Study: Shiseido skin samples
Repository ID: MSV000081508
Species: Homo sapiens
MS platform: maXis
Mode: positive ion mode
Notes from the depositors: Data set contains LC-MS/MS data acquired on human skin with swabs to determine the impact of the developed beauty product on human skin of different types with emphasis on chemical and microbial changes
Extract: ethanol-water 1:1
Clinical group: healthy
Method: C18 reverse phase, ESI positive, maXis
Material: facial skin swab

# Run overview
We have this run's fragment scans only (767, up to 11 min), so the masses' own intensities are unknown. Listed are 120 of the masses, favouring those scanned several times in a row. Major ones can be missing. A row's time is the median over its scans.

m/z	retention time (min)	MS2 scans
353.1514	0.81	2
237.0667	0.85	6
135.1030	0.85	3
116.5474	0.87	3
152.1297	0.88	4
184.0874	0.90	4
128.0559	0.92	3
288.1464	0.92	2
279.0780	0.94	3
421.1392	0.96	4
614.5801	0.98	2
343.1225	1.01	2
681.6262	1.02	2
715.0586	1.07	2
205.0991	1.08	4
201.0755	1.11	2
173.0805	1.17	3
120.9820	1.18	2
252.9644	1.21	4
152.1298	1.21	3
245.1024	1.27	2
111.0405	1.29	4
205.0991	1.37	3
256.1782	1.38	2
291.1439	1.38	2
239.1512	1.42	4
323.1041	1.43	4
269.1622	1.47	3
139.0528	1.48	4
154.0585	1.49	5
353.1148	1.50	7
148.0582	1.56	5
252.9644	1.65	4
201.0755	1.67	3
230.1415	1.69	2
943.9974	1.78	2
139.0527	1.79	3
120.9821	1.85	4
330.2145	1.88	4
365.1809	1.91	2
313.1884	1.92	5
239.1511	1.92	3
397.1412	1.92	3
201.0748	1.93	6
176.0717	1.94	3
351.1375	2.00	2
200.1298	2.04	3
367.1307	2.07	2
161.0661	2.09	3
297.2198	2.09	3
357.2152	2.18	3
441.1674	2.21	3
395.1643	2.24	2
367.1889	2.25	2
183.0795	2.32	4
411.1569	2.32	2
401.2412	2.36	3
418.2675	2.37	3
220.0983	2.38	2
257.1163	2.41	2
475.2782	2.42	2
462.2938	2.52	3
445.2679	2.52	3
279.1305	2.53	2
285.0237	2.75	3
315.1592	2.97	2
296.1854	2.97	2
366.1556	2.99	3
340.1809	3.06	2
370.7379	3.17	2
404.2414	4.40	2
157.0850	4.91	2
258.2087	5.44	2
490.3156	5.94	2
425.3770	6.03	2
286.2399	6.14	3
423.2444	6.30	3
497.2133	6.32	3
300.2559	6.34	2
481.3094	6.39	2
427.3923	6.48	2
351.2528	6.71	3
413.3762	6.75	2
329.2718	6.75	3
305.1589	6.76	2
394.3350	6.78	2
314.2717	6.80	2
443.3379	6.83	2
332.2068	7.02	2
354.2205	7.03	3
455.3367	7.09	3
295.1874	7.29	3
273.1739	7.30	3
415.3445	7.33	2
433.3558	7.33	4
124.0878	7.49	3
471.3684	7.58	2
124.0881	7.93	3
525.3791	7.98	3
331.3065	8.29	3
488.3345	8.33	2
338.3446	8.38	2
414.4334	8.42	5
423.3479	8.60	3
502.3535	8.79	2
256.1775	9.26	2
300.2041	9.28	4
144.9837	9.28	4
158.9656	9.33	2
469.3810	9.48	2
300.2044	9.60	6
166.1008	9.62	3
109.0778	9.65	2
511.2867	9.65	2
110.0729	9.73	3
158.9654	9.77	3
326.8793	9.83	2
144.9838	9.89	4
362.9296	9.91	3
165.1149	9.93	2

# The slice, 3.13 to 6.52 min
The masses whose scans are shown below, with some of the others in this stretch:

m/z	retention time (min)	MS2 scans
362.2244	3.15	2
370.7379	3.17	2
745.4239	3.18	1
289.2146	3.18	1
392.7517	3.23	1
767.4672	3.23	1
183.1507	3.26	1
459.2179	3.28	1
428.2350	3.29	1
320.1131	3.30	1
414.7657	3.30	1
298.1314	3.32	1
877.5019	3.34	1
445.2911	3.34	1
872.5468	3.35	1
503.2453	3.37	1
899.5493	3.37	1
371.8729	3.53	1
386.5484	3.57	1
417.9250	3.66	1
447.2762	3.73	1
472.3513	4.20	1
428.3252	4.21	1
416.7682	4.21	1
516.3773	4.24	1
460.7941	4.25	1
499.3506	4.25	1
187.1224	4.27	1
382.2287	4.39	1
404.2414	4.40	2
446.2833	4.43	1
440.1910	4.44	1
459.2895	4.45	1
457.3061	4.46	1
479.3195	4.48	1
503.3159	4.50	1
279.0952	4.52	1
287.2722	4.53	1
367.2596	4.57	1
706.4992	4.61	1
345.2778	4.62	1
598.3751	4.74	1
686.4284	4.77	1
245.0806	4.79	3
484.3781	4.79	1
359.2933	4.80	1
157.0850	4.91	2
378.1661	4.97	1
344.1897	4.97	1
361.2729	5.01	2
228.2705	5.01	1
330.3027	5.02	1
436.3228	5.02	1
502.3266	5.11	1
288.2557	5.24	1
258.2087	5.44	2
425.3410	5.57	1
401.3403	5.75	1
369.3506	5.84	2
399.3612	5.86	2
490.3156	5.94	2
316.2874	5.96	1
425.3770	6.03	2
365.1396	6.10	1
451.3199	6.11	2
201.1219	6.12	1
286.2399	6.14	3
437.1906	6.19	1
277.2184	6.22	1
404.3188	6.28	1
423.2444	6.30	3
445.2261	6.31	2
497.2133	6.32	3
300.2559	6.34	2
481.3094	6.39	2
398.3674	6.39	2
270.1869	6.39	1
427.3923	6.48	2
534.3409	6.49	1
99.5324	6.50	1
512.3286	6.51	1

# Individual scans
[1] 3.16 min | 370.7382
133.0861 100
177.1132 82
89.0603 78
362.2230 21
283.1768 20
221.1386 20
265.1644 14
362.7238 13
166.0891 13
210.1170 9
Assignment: Small ions: 89.0603 C4H9O2+. Often a marker: 89.0603 (polyethylene glycol unit); isomers are possible.

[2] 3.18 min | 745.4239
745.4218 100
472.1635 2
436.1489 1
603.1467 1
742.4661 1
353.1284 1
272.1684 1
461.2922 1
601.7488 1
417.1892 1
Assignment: Best ion formula, uncertain: C32H66NaO17+. Another ion of the same compound would help confirm this.

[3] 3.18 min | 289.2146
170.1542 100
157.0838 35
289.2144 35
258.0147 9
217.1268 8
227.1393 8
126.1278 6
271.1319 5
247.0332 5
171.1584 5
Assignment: C14H29N2O4+; most likely C14H28N2O4 as [M+H]+. No structure assigned. Confidence 0.86. Class: Carboxylic acids and derivatives. This scan alone may not settle the call.
Structure candidates for C14H28N2O4 [M+H]+, most likely first: 2-[2-hydroxyethyl-[2-(octanoylamino)ethyl]amino]acetic acid, CCCCCCCC(=O)NCCN(CCO)CC(=O)O (38%) | none of these (62%)
Peaks: 289.2144 = C14H29N2O4+ (precursor) | 227.1393 = C11H19N2O3+ | 170.1542 = C10H20NO+ | 126.1278 = C8H16N+

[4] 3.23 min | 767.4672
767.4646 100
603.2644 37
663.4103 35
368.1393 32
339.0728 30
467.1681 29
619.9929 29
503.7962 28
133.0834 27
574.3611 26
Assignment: Best ion formula, uncertain: C34H71O18+. This scan alone may not settle the call.

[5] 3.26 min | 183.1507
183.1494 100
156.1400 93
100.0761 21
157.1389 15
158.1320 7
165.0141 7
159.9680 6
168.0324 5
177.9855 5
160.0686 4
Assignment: C10H19N2O+; most likely C10H18N2O as [M+H]+. No structure assigned. This scan alone may not settle the call. Confidence 0.88.
Peaks: 183.1494 = C10H19N2O+ (precursor) | 156.1400 = C9H18NO+ loss of HCN | 100.0761 = C5H10NO+ loss of C5H9N

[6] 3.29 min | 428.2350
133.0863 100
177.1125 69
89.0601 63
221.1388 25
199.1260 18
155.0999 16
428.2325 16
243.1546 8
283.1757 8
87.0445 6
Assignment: Small ions: 89.0601 C4H9O2+, 87.0445 C4H7O2+. Often a marker: 89.0601 (polyethylene glycol unit); isomers are possible.

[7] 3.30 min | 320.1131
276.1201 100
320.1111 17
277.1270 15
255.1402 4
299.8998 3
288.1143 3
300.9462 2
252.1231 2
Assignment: Best ion formula, uncertain: C14H19NNaO6+. Another ion of the same compound would help confirm this. Confidence 0.75.
Peaks: 320.1111 = C14H19NNaO6+ (precursor) | 276.1201 = C13H19NNaO4+ loss of CO2

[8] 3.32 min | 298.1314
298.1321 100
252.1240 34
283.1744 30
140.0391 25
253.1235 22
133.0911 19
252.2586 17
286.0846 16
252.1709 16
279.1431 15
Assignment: Best ion formula, uncertain: C14H20NO6+. This scan alone may not settle the call.

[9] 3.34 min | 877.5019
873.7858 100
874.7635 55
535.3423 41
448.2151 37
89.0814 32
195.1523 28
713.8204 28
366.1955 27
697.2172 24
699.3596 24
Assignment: Best ion formula, uncertain: C38H78NaO20+. Another ion of the same compound would help confirm this.

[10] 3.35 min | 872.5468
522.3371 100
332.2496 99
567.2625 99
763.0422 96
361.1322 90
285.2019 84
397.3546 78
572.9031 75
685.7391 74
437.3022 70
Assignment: Best ion formula, uncertain: C38H82NO20+. This scan alone may not settle the call.

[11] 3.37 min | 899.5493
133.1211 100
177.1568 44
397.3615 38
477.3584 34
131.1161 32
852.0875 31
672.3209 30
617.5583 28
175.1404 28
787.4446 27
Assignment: Best ion formula, uncertain: C40H83O21+. Another ion of the same compound would help confirm this.

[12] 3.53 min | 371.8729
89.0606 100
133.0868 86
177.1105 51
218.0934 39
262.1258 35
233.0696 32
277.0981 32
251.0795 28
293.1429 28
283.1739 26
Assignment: Small ions: 89.0606 C4H9O2+. Often a marker: 89.0606 (polyethylene glycol unit); isomers are possible.

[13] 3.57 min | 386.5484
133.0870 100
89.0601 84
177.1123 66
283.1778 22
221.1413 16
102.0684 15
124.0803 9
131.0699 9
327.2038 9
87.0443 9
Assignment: Small ions: 89.0601 C4H9O2+, 87.0443 C4H7O2+. Often a marker: 89.0601 (polyethylene glycol unit); isomers are possible.

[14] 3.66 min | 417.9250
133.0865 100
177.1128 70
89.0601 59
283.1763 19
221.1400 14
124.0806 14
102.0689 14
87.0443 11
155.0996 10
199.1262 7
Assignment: Small ions: 89.0601 C4H9O2+, 87.0443 C4H7O2+. Often a marker: 89.0601 (polyethylene glycol unit); isomers are possible.

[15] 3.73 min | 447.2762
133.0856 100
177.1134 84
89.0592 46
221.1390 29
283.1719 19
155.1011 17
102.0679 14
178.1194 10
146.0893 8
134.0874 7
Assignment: Small ions: 89.0592 C4H9O2+. Often a marker: 89.0592 (polyethylene glycol unit); isomers are possible.

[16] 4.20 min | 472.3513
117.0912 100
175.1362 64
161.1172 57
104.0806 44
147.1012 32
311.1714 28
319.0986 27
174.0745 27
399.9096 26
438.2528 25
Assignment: Small ions: 104.0806 C3H10N3O+.

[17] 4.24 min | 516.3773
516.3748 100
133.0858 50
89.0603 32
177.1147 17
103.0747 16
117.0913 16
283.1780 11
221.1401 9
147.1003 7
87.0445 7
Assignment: Small ions: 89.0603 C4H9O2+, 87.0445 C4H7O2+. Often a marker: 89.0603 (polyethylene glycol unit); isomers are possible.

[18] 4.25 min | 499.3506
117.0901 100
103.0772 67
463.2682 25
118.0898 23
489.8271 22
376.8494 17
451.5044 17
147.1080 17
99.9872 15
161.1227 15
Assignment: Small ions: 103.0772 C5H11O2+.

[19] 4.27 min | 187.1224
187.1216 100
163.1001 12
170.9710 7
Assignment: Composition C10H16N2Na+; not identified further. Another ion of the same compound would help confirm this.

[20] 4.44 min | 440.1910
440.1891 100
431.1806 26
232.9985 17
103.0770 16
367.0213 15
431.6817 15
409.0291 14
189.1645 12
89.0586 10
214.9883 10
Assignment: Small ions: 89.0586 C4H9O2+. Often a marker: 89.0586 (polyethylene glycol unit); isomers are possible.

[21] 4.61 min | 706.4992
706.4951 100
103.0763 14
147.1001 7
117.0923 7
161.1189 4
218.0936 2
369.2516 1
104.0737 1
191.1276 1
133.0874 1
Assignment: Tentative formulas, best first: C37H73NO9P+, score 0.19.

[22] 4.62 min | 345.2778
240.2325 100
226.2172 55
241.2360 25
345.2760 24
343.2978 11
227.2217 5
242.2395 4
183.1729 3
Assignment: Best ion formula, uncertain: C18H37N2O4+. Confidence 0.52.
Peaks: 345.2760 = C18H37N2O4+ (precursor) | 240.2325 = C15H30NO+ | 226.2172 = C14H28NO+

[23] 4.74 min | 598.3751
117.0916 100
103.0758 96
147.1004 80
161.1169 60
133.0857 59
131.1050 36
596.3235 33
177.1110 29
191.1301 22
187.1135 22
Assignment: Tentative formulas, best first: C35H52NO7+, score 0.13.

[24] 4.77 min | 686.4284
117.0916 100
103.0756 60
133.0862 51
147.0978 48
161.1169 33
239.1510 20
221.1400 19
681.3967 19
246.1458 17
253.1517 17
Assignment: No annotation.

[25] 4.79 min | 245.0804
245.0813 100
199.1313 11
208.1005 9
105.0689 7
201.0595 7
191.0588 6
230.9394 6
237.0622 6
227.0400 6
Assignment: Composition C12H14NaO4+; not identified further. Another ion of the same compound would help confirm this.

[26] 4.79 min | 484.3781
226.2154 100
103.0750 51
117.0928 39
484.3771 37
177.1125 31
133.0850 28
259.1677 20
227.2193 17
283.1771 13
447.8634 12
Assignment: Small ions: 117.0928 C6H13O2+.

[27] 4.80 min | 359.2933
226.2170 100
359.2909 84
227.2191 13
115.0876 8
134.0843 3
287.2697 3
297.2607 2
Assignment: C19H39N2O4+; most likely C19H38N2O4 as [M+H]+. No structure assigned. Confidence 0.71.
Structure candidates for C19H38N2O4 [M+H]+, most likely first: CCCCCCCCCCCC(=O)NCCN(CCO)C(C)C(=O)O (14%) | CCCCCCCCCCCC(=O)NCCN(CCO)CCC(=O)O (11%) | none of these (75%)
Peaks: 359.2909 = C19H39N2O4+ (precursor) | 226.2170 = C14H28NO+ | 115.0876 = C5H11N2O+

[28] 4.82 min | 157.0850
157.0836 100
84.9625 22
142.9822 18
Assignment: Reads as inorganic or metal-containing ion. This scan alone may not settle the call. Confidence 0.77.

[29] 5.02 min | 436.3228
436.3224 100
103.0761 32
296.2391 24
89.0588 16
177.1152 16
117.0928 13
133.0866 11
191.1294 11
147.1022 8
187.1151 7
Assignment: Small ions: 117.0928 C6H13O2+, 89.0588 C4H9O2+. Often a marker: 89.0588 (polyethylene glycol unit); isomers are possible.

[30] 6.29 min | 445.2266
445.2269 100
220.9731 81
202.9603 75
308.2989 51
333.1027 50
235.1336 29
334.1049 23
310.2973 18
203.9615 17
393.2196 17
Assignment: Composition C20H38NaO7S+; not identified further. This scan alone may not settle the call.

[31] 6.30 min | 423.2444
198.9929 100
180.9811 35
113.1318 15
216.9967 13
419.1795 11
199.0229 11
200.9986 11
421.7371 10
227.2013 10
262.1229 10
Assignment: [M+H]+ of C20H38O7S; best candidate, uncertain: Docusate, CCCCC(CC)COC(=O)CC(C(=O)OCC(CC)CCCC)S(=O)(=O)O. Confidence 0.58. Class: Fatty Acyls.
Structure candidates for C20H38O7S [M+H]+, most likely first: Docusate, CCCCC(CC)COC(=O)CC(C(=O)OCC(CC)CCCC)S(=O)(=O)O (58%) | none of these (42%)
Peaks: 227.2013 = C14H27O2+ | 198.9929 = C4H7O7S+ | 180.9811 = C4H5O6S+ | 113.1318 = C8H17+

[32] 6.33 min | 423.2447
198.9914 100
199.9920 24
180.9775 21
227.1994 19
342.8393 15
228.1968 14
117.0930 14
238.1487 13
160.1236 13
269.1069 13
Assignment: [M+H]+ of C20H38O7S; best candidate, uncertain: Docusate, CCCCC(CC)COC(=O)CC(C(=O)OCC(CC)CCCC)S(=O)(=O)O. Confidence 0.58.
Structure candidates for C20H38O7S [M+H]+, most likely first: Docusate, CCCCC(CC)COC(=O)CC(C(=O)OCC(CC)CCCC)S(=O)(=O)O (58%) | none of these (42%)
Peaks: 269.1069 = C10H21O6S+ | 227.1994 = C14H27O2+ | 198.9914 = C4H7O7S+ | 117.0930 = C6H13O2+

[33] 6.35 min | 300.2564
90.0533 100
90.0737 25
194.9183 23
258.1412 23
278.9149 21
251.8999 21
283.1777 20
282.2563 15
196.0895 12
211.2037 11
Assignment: Best ion formula, uncertain: C17H34NO3+. This scan alone may not settle the call. Some main peaks are unassigned, so the spectrum may be mixed.

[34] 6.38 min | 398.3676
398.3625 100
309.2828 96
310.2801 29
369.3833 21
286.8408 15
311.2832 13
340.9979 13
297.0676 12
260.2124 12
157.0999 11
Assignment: Best ion formula, uncertain: C24H48NO3+. This scan alone may not settle the call. Some main peaks are unassigned, so the spectrum may be mixed.

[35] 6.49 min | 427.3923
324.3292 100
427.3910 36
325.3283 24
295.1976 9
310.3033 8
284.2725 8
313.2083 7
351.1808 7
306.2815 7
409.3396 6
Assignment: [M+H]+ of C25H50N2O3; a weak lead is carboxymethyl-dimethyl-[3-(octadecanoylamino)propyl]azanium, CCCCCCCCCCCCCCCCCC(=O)NCCC[N+](C)(C)CC(=O)[O-] or something close to it. This scan alone may not settle the call. Confidence 0.55.
Peaks: 427.3910 = C25H51N2O3+ (precursor) | 324.3292 = C21H42NO+

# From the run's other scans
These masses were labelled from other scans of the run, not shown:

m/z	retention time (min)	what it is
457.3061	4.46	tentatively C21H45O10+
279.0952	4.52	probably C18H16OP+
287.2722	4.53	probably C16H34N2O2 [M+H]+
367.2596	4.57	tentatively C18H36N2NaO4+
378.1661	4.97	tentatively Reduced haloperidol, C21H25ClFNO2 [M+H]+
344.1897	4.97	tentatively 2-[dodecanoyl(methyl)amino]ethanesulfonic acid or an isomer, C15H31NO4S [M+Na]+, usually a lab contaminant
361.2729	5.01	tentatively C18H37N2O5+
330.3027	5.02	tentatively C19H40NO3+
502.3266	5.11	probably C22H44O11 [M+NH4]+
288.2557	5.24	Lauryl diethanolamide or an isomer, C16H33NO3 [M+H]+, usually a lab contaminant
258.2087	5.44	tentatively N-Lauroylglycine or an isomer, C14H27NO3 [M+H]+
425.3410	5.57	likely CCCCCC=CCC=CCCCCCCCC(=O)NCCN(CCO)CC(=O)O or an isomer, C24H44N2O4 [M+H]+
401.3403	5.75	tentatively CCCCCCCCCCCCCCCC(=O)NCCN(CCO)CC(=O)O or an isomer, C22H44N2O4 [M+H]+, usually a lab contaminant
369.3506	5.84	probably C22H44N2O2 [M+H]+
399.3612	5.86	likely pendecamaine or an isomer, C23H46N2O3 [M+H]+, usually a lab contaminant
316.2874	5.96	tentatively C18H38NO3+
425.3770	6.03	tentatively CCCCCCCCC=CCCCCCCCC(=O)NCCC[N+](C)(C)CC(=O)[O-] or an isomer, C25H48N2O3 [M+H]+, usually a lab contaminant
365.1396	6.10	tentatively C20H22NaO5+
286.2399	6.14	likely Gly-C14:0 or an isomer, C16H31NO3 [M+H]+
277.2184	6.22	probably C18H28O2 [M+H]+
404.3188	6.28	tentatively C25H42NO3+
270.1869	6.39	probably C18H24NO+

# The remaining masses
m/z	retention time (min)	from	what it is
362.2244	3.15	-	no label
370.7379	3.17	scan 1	no label
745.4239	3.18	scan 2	tentatively C32H66NaO17+
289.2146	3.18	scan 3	probably C14H28N2O4 [M+H]+
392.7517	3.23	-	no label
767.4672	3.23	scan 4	tentatively C34H71O18+
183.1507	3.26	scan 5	probably C10H18N2O [M+H]+
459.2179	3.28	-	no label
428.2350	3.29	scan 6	no label
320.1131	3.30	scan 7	tentatively C14H19NNaO6+
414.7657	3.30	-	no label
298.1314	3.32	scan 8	tentatively C14H20NO6+
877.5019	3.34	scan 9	tentatively C38H78NaO20+
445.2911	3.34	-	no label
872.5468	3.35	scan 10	tentatively C38H82NO20+
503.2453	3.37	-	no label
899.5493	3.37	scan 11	tentatively C40H83O21+
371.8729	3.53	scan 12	no label
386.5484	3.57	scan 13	no label
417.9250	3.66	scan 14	no label
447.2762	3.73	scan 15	no label
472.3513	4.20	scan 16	no label
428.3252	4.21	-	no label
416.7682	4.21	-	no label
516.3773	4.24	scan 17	no label
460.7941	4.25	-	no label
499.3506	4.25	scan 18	no label
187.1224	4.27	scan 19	probably C10H16N2Na+
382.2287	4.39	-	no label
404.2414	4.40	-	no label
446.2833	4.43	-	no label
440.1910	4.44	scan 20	no label
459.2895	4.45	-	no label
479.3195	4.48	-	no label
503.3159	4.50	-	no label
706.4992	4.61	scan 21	no label
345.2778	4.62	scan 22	tentatively C18H37N2O4+
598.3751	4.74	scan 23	no label
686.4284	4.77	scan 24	no label
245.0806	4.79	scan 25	probably C12H14NaO4+
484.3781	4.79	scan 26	no label
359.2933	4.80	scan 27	probably C19H38N2O4 [M+H]+
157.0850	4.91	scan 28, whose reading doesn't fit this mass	no label
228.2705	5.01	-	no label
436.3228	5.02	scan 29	no label
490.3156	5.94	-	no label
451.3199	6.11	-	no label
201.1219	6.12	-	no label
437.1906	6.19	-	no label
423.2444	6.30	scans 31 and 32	tentatively Docusate, C20H38O7S [M+H]+, usually a lab contaminant
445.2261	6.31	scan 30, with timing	probably [M+Na]+ of the molecule that gives 423.2444 (tentatively Docusate), usually a lab contaminant
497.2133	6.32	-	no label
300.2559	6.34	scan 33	tentatively C17H34NO3+ (the spectrum may be mixed)
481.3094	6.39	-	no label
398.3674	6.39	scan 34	tentatively C24H48NO3+ (the spectrum may be mixed)
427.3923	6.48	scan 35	tentatively carboxymethyl-dimethyl-[3-(octadecanoylamino)propyl]azanium or an isomer, C25H50N2O3 [M+H]+, usually a lab contaminant
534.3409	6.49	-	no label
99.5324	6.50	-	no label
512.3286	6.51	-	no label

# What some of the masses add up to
- At 6.30 min, 2 masses probably come from one molecule, tentatively Docusate (C20H38O7S), usually a lab contaminant: 423.2444 [M+H]+ and 445.2261 [M+Na]+.